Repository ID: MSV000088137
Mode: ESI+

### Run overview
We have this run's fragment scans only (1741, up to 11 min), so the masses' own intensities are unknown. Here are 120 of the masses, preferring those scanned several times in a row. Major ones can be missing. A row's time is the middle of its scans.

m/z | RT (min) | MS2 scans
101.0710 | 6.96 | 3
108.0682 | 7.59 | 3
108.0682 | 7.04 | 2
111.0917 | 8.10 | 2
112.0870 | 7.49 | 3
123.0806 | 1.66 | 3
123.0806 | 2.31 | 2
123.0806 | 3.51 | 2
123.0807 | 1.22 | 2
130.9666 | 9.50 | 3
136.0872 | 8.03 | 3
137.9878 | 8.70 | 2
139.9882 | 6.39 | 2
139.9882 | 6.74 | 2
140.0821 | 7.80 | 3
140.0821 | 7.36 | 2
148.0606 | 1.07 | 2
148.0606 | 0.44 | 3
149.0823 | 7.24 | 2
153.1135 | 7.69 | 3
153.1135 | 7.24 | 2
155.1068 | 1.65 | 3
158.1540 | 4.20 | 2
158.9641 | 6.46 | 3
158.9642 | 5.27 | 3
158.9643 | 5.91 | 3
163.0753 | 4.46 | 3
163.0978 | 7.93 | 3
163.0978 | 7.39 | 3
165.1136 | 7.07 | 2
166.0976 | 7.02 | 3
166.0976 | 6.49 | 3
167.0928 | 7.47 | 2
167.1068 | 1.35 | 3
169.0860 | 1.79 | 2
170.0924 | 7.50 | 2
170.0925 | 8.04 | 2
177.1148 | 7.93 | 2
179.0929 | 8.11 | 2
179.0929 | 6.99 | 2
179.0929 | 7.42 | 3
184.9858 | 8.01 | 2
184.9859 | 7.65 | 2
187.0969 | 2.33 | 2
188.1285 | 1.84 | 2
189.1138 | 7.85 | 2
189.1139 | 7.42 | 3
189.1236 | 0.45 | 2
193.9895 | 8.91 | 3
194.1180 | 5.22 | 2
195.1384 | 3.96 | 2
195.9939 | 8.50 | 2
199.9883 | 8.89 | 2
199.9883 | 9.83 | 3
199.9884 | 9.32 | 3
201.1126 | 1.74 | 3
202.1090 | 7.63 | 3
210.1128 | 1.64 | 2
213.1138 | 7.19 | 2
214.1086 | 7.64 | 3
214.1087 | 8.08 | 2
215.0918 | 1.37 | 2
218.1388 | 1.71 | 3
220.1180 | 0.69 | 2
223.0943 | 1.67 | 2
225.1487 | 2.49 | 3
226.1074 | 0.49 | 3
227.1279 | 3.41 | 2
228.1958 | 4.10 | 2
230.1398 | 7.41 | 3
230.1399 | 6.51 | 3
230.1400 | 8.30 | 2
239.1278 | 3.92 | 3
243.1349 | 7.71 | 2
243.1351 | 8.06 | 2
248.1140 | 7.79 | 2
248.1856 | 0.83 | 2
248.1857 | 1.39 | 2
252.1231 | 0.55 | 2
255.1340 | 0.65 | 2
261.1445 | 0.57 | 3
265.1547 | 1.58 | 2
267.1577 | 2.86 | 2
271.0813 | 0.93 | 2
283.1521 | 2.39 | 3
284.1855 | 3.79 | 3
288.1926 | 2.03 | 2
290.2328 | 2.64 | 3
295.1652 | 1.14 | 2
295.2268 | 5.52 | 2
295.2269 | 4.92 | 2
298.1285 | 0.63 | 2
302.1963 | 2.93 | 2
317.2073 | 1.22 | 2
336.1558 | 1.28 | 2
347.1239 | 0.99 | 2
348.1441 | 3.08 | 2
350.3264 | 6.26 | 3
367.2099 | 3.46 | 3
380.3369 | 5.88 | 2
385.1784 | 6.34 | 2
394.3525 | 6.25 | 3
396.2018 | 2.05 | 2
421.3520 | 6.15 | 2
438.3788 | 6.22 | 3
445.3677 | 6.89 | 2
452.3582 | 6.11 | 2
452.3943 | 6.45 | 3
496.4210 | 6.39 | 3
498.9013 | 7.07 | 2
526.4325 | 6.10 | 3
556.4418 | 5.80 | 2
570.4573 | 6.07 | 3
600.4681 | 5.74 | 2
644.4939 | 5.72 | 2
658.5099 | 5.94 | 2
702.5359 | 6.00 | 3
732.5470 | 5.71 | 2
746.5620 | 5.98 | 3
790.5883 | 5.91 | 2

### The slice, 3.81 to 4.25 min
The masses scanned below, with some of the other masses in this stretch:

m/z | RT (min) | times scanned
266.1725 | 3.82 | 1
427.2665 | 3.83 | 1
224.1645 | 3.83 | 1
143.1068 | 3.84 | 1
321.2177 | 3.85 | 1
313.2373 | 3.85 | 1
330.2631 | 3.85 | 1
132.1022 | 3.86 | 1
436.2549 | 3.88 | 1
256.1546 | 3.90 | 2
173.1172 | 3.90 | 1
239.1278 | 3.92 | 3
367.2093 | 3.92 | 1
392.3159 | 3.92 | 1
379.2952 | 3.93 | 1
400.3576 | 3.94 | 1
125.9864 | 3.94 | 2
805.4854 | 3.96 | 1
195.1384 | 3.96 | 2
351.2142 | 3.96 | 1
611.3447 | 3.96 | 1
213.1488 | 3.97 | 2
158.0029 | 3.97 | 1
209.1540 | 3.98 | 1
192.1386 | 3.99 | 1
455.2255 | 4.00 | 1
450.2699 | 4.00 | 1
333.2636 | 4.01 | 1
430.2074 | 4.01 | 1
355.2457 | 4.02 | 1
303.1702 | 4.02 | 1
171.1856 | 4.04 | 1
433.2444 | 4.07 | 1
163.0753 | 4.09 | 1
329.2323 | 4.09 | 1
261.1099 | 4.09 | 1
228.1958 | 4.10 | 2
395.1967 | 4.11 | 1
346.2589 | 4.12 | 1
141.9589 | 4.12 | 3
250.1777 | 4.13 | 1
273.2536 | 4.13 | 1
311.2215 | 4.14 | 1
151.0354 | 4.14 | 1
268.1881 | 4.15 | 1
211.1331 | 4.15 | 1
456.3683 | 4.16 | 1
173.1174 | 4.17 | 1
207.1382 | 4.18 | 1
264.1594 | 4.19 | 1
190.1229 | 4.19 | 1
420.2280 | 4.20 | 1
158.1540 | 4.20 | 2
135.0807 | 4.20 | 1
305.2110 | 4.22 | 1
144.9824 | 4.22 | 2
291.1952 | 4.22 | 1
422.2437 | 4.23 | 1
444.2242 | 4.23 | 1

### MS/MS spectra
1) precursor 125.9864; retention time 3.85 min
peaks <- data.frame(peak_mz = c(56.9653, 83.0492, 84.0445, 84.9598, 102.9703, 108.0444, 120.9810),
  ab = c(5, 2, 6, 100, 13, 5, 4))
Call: Likely calcium adduct ion: CaC3H4NO2+. Estimated probability 0.65.

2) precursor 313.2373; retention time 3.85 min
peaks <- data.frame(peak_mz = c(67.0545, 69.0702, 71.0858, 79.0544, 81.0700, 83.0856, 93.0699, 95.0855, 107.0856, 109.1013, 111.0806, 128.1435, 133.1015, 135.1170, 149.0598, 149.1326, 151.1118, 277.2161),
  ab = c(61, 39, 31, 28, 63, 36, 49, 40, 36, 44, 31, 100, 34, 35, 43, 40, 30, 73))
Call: Ion C18H33O4+, likely [M+H]+ of C18H32O4; structure open. Estimated probability 0.78.
Peaks: 277.2161: C18H29O2+; 151.1118: C10H15O+; 149.1326: C11H17+; 149.0598: C9H9O2+; 135.1170: C10H15+; 133.1015: C10H13+; 111.0806: C7H11O+; 109.1013: C8H13+; 107.0856: C8H11+; 95.0855: C7H11+; 93.0699: C7H9+; 83.0856: C6H11+; 81.0700: C6H9+; 79.0544: C6H7+; 71.0858: C5H11+; 69.0702: C5H9+; 67.0545: C5H7+

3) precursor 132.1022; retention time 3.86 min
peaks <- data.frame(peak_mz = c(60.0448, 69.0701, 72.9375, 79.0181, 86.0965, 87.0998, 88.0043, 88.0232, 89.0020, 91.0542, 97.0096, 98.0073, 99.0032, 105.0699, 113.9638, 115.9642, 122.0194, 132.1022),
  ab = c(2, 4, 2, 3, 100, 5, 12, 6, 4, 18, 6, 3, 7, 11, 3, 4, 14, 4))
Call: [M+H]+ of C6H13NO2; a weak lead is Leucine, CC(C)CC(N)C(=O)O or something close to it. Estimated probability 0.66. Class: Carboxylic acids and derivatives.
Peaks: 132.1022: precursor; 86.0965: C5H12N+; 69.0701: C5H9+

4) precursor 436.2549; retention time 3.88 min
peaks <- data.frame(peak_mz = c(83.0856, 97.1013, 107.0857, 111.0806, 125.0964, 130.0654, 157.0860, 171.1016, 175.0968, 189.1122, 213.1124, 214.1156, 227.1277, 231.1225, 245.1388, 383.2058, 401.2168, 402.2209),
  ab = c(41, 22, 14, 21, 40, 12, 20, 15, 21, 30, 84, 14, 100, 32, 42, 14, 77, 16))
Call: Tentative composition C20H38NO9+.
Peaks: 401.2168: C20H33O8+; 383.2058: C20H31O7+; 245.1388: C12H21O5+; 231.1225: C11H19O5+; 227.1277: C12H19O4+; 213.1124: C11H17O4+; 189.1122: C9H17O4+; 175.0968: C8H15O4+; 171.1016: C9H15O3+; 157.0860: C8H13O3+; 125.0964: C8H13O+; 111.0806: C7H11O+; 107.0857: C8H11+; 97.1013: C7H13+; 83.0856: C6H11+

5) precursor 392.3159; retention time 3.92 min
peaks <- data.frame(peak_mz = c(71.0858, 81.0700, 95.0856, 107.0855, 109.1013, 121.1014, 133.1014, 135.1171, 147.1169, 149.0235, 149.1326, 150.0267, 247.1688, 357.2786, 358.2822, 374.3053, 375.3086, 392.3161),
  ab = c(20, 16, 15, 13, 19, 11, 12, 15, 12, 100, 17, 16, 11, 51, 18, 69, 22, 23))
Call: [M+H]+ of C24H41NO3; a weak lead is CC(CCC(=O)O)C1CCC2C3C(O)CC4CC(N)CCC4(C)C3CCC12C or something close to it. Estimated probability 0.51. Class: Steroids and steroid derivatives.
Possible structures for C24H41NO3 [M+H]+ (probability): CC(CCC(=O)O)C1CCC2C3C(O)CC4CC(N)CCC4(C)C3CCC12C: 0.12; CC(CCC(=O)O)C1CCC2C3CCC4CC(N)CCC4(C)C3CC(O)C12C: 0.08; something else: 0.80
Peaks: 392.3161: precursor; 374.3053: C24H40NO2+; 357.2786: C24H37O2+; 247.1688: C16H23O2+; 149.1326: C11H17+; 149.0235: C8H5O3+; 147.1169: C11H15+; 135.1171: C10H15+; 133.1014: C10H13+; 121.1014: C9H13+; 109.1013: C8H13+; 107.0855: C8H11+; 95.0856: C7H11+; 81.0700: C6H9+; 71.0858: C5H11+

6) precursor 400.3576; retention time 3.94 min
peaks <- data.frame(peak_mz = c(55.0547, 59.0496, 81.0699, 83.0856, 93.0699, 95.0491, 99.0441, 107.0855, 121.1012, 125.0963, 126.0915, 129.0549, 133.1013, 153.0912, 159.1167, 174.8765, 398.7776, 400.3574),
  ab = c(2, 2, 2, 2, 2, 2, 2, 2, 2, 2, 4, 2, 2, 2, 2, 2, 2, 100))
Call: Tentative composition C27H46NO+. Estimated probability 0.59.
Possible structures for C27H45NO [M+H]+ (probability): CC(C)CCCC(C)C1CCC2C3CCC4CC(=NO)C=CC4(C)C3CCC12C: 0.14; CC(C)CCC1OC2CC3C4CCC5=CC(N)CCC5(C)C4CCC3(C)C2C1C: 0.07; CC(C)CCCC(C)C1CCC2C3C(C)NC4=CC(=O)CCC4(C)C3CCC12C: 0.07; CC(C)CCC1OC2CC3C4CCC5=CCCC(N)C5(C)C4CCC3(C)C2C1C: 0.05; something else: 0.67
Peaks: 400.3574: precursor; 159.1167: C12H15+; 133.1013: C10H13+; 126.0915: C7H12NO+; 125.0963: C8H13O+; 121.1012: C9H13+; 107.0855: C8H11+; 95.0491: C6H7O+; 93.0699: C7H9+; 83.0856: C6H11+; 81.0699: C6H9+; 59.0496: C3H7O+; 55.0547: C4H7+

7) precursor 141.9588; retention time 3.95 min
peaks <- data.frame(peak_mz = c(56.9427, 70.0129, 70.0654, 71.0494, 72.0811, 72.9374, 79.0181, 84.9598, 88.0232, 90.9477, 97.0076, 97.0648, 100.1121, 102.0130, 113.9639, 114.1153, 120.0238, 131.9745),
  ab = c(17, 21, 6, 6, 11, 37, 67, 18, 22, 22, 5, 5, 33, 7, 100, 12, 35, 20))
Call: Likely iron adduct ion: FeC3H4NO2+. Estimated probability 0.97.

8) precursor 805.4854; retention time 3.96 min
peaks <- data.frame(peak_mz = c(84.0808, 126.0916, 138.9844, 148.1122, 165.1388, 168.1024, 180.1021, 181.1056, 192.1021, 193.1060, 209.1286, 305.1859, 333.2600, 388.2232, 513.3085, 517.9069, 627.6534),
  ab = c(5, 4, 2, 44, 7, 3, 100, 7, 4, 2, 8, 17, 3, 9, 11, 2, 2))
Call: By mass alone: 165.1388 C10H17N2+, 148.1122 C10H14N+, 84.0808 C5H10N+.

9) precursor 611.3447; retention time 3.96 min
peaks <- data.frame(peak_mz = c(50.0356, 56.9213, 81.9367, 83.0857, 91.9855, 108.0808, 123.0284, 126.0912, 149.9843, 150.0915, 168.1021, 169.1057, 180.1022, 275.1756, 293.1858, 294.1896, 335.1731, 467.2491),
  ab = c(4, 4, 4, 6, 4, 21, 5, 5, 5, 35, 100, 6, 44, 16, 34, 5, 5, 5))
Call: Ion C33H47N4O7+, likely [M+H]+ of C33H46N4O7; structure open. Estimated probability 0.84. Class: Tetrapyrroles and derivatives.
Peaks: 467.2491: C22H35N4O7+; 293.1858: C16H25N2O3+; 275.1756: C16H23N2O2+; 180.1022: C10H14NO2+; 168.1021: C9H14NO2+; 150.0915: C9H12NO+; 126.0912: C7H12NO+; 123.0284: C3H7O5+; 108.0808: C7H10N+; 83.0857: C6H11+

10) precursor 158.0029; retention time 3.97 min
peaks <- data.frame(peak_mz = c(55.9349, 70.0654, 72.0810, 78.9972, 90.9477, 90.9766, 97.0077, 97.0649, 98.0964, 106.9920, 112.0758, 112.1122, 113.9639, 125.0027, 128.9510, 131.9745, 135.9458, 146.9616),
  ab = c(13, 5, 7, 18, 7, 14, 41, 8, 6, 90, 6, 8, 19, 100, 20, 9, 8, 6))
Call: No annotation.

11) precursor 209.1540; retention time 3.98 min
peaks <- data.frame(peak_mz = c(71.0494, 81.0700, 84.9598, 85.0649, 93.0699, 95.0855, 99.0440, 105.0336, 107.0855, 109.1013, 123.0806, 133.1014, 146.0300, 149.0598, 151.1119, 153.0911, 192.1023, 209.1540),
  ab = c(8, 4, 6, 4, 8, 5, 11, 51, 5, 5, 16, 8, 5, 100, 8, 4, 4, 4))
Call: Tentative composition C13H21O2+. Some main peaks are unassigned, so the spectrum may be mixed.

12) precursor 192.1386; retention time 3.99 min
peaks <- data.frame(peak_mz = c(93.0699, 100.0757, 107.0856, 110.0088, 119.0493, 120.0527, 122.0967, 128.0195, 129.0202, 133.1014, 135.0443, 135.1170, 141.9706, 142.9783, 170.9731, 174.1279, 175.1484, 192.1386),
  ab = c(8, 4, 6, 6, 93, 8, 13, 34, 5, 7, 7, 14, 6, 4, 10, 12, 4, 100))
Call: Ion C12H18NO+, likely [M+H]+ of C12H17NO; structure open. Estimated probability 0.75.
Possible structures for C12H17NO [M+H]+ (probability): DEET, CCN(CC)C(=O)c1cccc(C)c1: 0.28; N,N-diethyl-4-methylbenzamide, CCN(CC)C(=O)c1ccc(C)cc1: 0.08; something else: 0.64
Peaks: 192.1386: precursor; 174.1279: C12H16N+; 135.1170: C10H15+; 133.1014: C10H13+; 122.0967: C8H12N+; 119.0493: C8H7O+; 107.0856: C8H11+; 100.0757: C5H10NO+; 93.0699: C7H9+

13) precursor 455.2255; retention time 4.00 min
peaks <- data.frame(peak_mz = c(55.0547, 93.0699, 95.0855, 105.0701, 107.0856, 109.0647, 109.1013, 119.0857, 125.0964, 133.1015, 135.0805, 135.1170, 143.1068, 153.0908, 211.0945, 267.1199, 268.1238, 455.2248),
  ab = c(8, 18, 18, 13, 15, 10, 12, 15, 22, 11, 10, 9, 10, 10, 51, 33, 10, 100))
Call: Tentative composition C21H36NaO9+. Estimated probability 0.59.
Peaks: 455.2248: precursor; 267.1199: C12H20NaO5+; 211.0945: C9H16NaO4+; 153.0908: C9H13O2+; 143.1068: C8H15O2+; 135.1170: C10H15+; 135.0805: C9H11O+; 133.1015: C10H13+; 125.0964: C8H13O+; 119.0857: C9H11+; 109.1013: C8H13+; 109.0647: C7H9O+; 107.0856: C8H11+; 105.0701: C8H9+; 95.0855: C7H11+; 93.0699: C7H9+; 55.0547: C4H7+

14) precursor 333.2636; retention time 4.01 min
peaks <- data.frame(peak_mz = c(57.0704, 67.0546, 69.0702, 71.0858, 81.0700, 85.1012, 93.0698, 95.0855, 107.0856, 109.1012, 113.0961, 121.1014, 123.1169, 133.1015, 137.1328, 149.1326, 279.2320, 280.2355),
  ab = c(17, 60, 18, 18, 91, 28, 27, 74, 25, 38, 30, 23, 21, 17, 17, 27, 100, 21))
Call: Ion C18H37O5+, likely [M+H]+ of C18H36O5; structure open. Estimated probability 0.98. Class: Fatty Acyls.
Possible structures for C18H36O5 [M+H]+ (probability): CCCCCC(O)C(O)CC(O)CCCCCCCCC(=O)O (in silico): 0.05; 9,10,13-trihydroxystearic acid, CCCCCC(O)CCC(O)C(O)CCCCCCCC(=O)O: 0.04; 9,12,13-trihydroxyoctadecanoic acid, CCCCCC(O)C(O)CCC(O)CCCCCCCC(=O)O (in silico): 0.03; something else: 0.88
Peaks: 279.2320: C18H31O2+; 149.1326: C11H17+; 137.1328: C10H17+; 133.1015: C10H13+; 123.1169: C9H15+; 121.1014: C9H13+; 113.0961: C7H13O+; 109.1012: C8H13+; 107.0856: C8H11+; 95.0855: C7H11+; 93.0698: C7H9+; 85.1012: C6H13+; 81.0700: C6H9+; 71.0858: C5H11+; 69.0702: C5H9+; 67.0546: C5H7+; 57.0704: C4H9+

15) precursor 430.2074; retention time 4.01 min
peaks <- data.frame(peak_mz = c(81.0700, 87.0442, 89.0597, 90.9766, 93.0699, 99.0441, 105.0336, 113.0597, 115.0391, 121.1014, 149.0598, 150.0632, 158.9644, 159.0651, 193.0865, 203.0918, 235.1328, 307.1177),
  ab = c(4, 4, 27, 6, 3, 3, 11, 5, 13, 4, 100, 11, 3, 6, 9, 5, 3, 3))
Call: Ion C20H32NO9+, likely [M+NH4]+ of C20H28O9; structure open. Estimated probability 0.95.
Possible structures for C20H28O9 [M+NH4]+ (probability): O=C(CCCC(=O)OCCOCCOC(=O)c1ccccc1)OCCOCCO (in silico): 0.12; something else: 0.88
Peaks: 203.0918: C9H15O5+; 193.0865: C11H13O3+; 159.0651: C7H11O4+; 149.0598: C9H9O2+; 115.0391: C5H7O3+; 113.0597: C6H9O2+; 105.0336: C7H5O+; 89.0597: C4H9O2+; 81.0700: C6H9+

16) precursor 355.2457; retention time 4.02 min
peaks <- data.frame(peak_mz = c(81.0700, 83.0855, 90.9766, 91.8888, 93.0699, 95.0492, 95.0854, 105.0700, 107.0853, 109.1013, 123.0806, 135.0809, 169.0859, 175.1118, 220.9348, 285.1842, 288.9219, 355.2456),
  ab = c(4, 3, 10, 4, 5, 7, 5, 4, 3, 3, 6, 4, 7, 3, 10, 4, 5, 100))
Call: Elutes with scan 14, and together they fit one molecule, C18H36O5, as [M+H]+ there and [M+Na]+ here. Going by this scan only: By mass alone: 135.0809 C9H11O+, 123.0806 C8H11O+, 109.1013 C8H13+, 107.0853 C8H11+, 105.0700 C8H9+, 95.0854 C7H11+, 95.0492 C6H7O+, 93.0699 C7H9+, 83.0855 C6H11+, 81.0700 C6H9+.

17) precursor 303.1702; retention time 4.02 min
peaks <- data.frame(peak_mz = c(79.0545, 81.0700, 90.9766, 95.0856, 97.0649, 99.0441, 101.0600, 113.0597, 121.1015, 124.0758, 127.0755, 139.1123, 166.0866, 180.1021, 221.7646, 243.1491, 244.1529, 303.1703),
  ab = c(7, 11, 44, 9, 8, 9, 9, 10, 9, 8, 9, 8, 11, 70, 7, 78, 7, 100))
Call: Ion C17H23N2O3+, likely [M+H]+ of C17H22N2O3; structure open. A better scan would help confirm this. Estimated probability 0.84.
Possible structures for C17H22N2O3 [M+H]+ (probability): CCC1=C(C)C(=O)NC1=Cc1[nH]c(C)c(CCC(=O)O)c1C: 0.23; something else: 0.77
Peaks: 303.1703: precursor; 243.1491: C15H19N2O+; 180.1021: C10H14NO2+; 166.0866: C9H12NO2+; 139.1123: C9H15O+; 127.0755: C7H11O2+; 124.0758: C7H10NO+; 121.1015: C9H13+; 113.0597: C6H9O2+; 101.0600: C5H9O2+; 99.0441: C5H7O2+; 97.0649: C6H9O+; 95.0856: C7H11+; 81.0700: C6H9+; 79.0545: C6H7+

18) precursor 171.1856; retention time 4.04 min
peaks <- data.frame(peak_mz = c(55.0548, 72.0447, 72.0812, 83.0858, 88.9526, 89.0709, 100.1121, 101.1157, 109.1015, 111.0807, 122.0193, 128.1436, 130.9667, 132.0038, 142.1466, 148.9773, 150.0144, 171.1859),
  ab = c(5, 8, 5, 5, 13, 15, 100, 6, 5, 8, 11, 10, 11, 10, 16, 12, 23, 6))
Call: Ion C10H23N2+, likely [M+H]+ of C10H22N2; structure open. A better scan would help confirm this. Estimated probability 0.83.
Possible structures for C10H22N2 [M+H]+ (probability): N,N,N',N'-tetraethylethene-1,2-diamine, CCN(C=CN(CC)CC)CC: 0.16; something else: 0.84
Peaks: 171.1859: precursor; 128.1436: C8H18N+; 100.1121: C6H14N+; 83.0858: C6H11+; 72.0812: C4H10N+; 55.0548: C4H7+

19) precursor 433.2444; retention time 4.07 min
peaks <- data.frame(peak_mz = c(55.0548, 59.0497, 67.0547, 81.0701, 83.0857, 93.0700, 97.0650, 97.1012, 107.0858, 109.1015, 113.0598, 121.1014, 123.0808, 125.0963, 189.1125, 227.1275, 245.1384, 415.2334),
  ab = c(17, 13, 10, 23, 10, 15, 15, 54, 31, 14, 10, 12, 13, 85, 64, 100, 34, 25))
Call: Tentative composition C21H37O9+.
Peaks: 415.2334: C21H35O8+; 245.1384: C12H21O5+; 227.1275: C12H19O4+; 189.1125: C9H17O4+; 125.0963: C8H13O+; 123.0808: C8H11O+; 121.1014: C9H13+; 113.0598: C6H9O2+; 109.1015: C8H13+; 107.0858: C8H11+; 97.1012: C7H13+; 97.0650: C6H9O+; 93.0700: C7H9+; 83.0857: C6H11+; 81.0701: C6H9+; 67.0547: C5H7+; 59.0497: C3H7O+; 55.0548: C4H7+

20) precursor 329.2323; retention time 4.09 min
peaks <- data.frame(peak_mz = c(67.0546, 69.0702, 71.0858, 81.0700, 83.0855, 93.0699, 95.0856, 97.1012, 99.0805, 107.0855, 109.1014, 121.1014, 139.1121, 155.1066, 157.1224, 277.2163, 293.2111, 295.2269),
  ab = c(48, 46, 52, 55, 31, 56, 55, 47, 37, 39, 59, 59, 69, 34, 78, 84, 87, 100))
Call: Ion C18H33O5+, likely [M+H]+ of C18H32O5; structure open. Estimated probability 0.81.
Peaks: 293.2111: C18H29O3+; 157.1224: C9H17O2+; 155.1066: C9H15O2+; 139.1121: C9H15O+; 121.1014: C9H13+; 109.1014: C8H13+; 107.0855: C8H11+; 99.0805: C6H11O+; 97.1012: C7H13+; 95.0856: C7H11+; 93.0699: C7H9+; 83.0855: C6H11+; 81.0700: C6H9+; 71.0858: C5H11+; 69.0702: C5H9+; 67.0546: C5H7+

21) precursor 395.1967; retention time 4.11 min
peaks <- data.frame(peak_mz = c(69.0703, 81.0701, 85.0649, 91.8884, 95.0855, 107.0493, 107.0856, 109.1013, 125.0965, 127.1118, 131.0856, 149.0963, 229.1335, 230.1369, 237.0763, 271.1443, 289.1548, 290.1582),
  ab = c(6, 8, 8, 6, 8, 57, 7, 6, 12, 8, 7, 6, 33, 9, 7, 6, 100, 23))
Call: Ion C23H27N2O4+, likely [M+H]+ of C23H26N2O4; structure open. Estimated probability 0.91.
Peaks: 289.1548: C16H21N2O3+; 271.1443: C16H19N2O2+; 229.1335: C14H17N2O+; 149.0963: C10H13O+; 131.0856: C10H11+; 127.1118: C8H15O+; 125.0965: C8H13O+; 109.1013: C8H13+; 107.0856: C8H11+; 107.0493: C7H7O+; 95.0855: C7H11+; 85.0649: C5H9O+; 81.0701: C6H9+; 69.0703: C5H9+

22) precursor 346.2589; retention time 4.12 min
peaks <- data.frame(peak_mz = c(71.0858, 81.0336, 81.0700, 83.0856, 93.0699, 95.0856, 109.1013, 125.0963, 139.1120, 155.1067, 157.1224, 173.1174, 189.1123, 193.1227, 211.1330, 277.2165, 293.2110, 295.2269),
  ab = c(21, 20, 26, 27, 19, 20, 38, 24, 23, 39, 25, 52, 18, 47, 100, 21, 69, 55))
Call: Appears at about the same time as scan 20, and together they fit one molecule, C18H32O5, as [M+H]+ there and [M+NH4]+ here. That would make the ion C18H36NO5+.
Peaks: 293.2110: C18H29O3+; 189.1123: C9H17O4+; 173.1174: C9H17O3+; 157.1224: C9H17O2+; 155.1067: C9H15O2+; 139.1120: C9H15O+; 125.0963: C8H13O+; 109.1013: C8H13+; 95.0856: C7H11+; 93.0699: C7H9+; 83.0856: C6H11+; 81.0700: C6H9+; 81.0336: C5H5O+; 71.0858: C5H11+

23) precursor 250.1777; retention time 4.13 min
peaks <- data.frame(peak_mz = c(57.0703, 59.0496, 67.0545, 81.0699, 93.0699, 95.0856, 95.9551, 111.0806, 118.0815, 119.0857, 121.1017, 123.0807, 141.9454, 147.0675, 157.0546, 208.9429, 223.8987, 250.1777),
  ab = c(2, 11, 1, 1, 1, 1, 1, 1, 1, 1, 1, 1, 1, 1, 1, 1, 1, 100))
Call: By mass alone: 111.0806 C7H11O+, 95.0856 C7H11+, 81.0699 C6H9+, 67.0545 C5H7+, 59.0496 C3H7O+, 57.0703 C4H9+.

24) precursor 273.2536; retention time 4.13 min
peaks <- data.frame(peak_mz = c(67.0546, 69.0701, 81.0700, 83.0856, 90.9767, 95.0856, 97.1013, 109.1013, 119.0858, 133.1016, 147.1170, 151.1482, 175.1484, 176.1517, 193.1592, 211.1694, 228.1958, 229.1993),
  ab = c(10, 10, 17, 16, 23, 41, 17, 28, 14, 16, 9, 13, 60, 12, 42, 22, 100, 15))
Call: Mass differences fit C2H7N to 228.1958. By mass alone: 151.1482 C11H19+, 109.1013 C8H13+, 97.1013 C7H13+, 95.0856 C7H11+, 83.0856 C6H11+, 81.0700 C6H9+, 69.0701 C5H9+, 67.0546 C5H7+. Candidate ion formulas, none certain: C15H33N2O2+ 0.15.

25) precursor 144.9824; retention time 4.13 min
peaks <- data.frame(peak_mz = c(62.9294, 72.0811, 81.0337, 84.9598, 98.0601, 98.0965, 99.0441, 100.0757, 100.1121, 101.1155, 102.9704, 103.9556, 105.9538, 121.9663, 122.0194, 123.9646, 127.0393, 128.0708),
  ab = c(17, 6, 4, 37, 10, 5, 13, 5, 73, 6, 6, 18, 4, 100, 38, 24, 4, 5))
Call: Likely inorganic or metal-containing ion. A better scan would help confirm this. Estimated probability 0.78.

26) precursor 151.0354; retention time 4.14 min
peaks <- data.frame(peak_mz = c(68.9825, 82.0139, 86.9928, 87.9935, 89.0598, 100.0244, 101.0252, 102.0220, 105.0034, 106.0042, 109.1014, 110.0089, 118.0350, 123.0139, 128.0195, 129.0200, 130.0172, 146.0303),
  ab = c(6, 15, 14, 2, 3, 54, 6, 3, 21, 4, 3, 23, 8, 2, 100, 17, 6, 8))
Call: Likely magnesium adduct ion: MgC5H7N2O2+. Estimated probability 0.79.

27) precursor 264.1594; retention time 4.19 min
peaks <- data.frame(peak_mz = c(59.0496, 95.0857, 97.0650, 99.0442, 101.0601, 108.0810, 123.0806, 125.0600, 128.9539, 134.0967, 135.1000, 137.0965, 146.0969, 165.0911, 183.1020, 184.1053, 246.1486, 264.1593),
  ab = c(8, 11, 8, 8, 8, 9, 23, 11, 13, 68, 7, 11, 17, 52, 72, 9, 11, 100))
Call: Composition C15H22NO3+; not identified further. Estimated probability 0.99.
Peaks: 264.1593: precursor; 246.1486: C15H20NO2+; 183.1020: C10H15O3+; 165.0911: C10H13O2+; 146.0969: C10H12N+; 137.0965: C9H13O+; 134.0967: C9H12N+; 125.0600: C7H9O2+; 123.0806: C8H11O+; 108.0810: C7H10N+; 101.0601: C5H9O2+; 99.0442: C5H7O2+; 97.0650: C6H9O+; 95.0857: C7H11+; 59.0496: C3H7O+

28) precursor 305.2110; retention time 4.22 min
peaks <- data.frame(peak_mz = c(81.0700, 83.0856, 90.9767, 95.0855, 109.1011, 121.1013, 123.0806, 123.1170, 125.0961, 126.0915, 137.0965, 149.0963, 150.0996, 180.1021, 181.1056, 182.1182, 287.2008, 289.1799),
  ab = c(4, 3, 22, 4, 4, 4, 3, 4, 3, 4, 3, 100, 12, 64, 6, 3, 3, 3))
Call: Ion C19H29O3+, likely [M+H]+ of C19H28O3; structure open. Estimated probability 0.94.
Possible structures for C19H28O3 [M+H]+ (probability): Cc1cc(C)c2c(c1C)OC(C)(CCCC(C)C(=O)O)CC2 (in silico): 0.15; something else: 0.85
Peaks: 149.0963: C10H13O+; 123.1170: C9H15+; 95.0855: C7H11+

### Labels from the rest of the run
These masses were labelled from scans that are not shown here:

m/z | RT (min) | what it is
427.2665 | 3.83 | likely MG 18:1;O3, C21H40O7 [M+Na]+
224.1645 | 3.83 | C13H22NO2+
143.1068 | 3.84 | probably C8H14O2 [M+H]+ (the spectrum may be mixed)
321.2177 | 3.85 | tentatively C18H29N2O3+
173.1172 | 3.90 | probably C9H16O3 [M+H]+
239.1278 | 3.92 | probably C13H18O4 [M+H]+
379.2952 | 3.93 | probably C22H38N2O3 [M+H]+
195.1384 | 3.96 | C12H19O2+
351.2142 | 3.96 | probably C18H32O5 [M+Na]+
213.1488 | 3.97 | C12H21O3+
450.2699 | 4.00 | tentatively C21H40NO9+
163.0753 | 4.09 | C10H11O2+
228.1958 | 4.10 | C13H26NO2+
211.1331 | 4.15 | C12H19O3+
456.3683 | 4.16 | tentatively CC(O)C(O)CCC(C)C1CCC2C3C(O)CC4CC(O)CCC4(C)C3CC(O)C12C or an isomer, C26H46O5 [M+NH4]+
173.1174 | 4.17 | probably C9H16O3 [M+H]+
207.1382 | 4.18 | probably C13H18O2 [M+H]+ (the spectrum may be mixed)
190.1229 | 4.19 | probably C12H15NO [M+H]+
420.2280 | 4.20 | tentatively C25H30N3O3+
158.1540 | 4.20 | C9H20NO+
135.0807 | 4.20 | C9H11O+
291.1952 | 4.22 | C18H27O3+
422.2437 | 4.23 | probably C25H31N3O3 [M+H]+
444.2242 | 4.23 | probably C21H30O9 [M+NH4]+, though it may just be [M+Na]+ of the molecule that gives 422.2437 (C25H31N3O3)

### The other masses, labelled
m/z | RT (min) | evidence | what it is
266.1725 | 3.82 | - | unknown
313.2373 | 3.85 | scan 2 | probably C18H32O4 [M+H]+
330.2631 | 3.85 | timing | probably [M+NH4]+ of the molecule that gives 313.2373 (C18H32O4)
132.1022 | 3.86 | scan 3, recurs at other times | tentatively Leucine or an isomer, C6H13NO2 [M+H]+ (perhaps background, or a peak's tail)
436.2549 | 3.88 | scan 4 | tentatively C20H38NO9+
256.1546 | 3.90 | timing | probably [M+NH4]+ of the molecule that gives 239.1278 (C13H18O4)
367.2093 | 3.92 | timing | probably [2M+Na]+ of the molecule that gives 173.1172 (C9H16O3)
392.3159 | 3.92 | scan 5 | tentatively CC(CCC(=O)O)C1CCC2C3C(O)CC4CC(N)CCC4(C)C3CCC12C or an isomer, C24H41NO3 [M+H]+
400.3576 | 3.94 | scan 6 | tentatively C27H46NO+
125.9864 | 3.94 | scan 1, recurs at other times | probably a calcium adduct ion (perhaps background, or a peak's tail)
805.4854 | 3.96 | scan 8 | unknown
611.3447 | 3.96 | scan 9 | probably C33H46N4O7 [M+H]+
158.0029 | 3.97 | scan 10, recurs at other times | unknown (perhaps background, or a peak's tail)
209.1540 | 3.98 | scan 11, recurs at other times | tentatively C13H21O2+ (the spectrum may be mixed) (perhaps background, or a peak's tail)
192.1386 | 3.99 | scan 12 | probably C12H17NO [M+H]+
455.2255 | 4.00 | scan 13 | tentatively C21H36NaO9+
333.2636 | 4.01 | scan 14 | probably C18H36O5 [M+H]+
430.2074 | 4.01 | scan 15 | probably C20H28O9 [M+NH4]+
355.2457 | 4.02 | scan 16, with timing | probably [M+Na]+ of the molecule that gives 333.2636 (C18H36O5)
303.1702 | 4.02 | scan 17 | probably C17H22N2O3 [M+H]+
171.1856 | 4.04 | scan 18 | probably C10H22N2 [M+H]+
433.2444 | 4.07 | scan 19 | tentatively C21H37O9+
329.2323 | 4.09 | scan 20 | probably C18H32O5 [M+H]+
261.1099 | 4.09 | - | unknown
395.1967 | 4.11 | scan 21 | probably C23H26N2O4 [M+H]+
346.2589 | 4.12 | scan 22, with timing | probably [M+NH4]+ of the molecule that gives 329.2323 (C18H32O5)
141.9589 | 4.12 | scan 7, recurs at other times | probably an iron adduct ion (perhaps background, or a peak's tail)
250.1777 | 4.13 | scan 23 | unknown
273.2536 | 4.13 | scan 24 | unknown
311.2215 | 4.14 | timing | probably [M+H-H2O]+ of the molecule that gives 329.2323 (C18H32O5)
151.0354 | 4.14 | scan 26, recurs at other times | probably a magnesium adduct ion (perhaps background, or a peak's tail)
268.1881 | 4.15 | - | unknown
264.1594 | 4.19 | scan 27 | C15H22NO3+
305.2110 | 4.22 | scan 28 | probably C19H28O3 [M+H]+
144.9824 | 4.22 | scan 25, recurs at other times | probably an inorganic or metal-containing ion (perhaps background, or a peak's tail)

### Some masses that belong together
- At 3.85 min, 2 masses probably come from one molecule, C18H32O4: 313.2373 [M+H]+ and 330.2631 [M+NH4]+.
- At 3.90 min, 2 masses probably come from one molecule, C9H16O3: 173.1172 [M+H]+ and 367.2093 [2M+Na]+.
- At 3.92 min, 2 masses probably come from one molecule, C13H18O4: 239.1278 [M+H]+ and 256.1546 [M+NH4]+.
- At 4.01 min, 2 masses probably come from one molecule, C18H36O5: 333.2636 [M+H]+ and 355.2457 [M+Na]+.
- At 4.09 min, 3 masses probably come from one molecule, C18H32O5: 329.2323 [M+H]+, 346.2589 [M+NH4]+ and 311.2215 [M+H-H2O]+.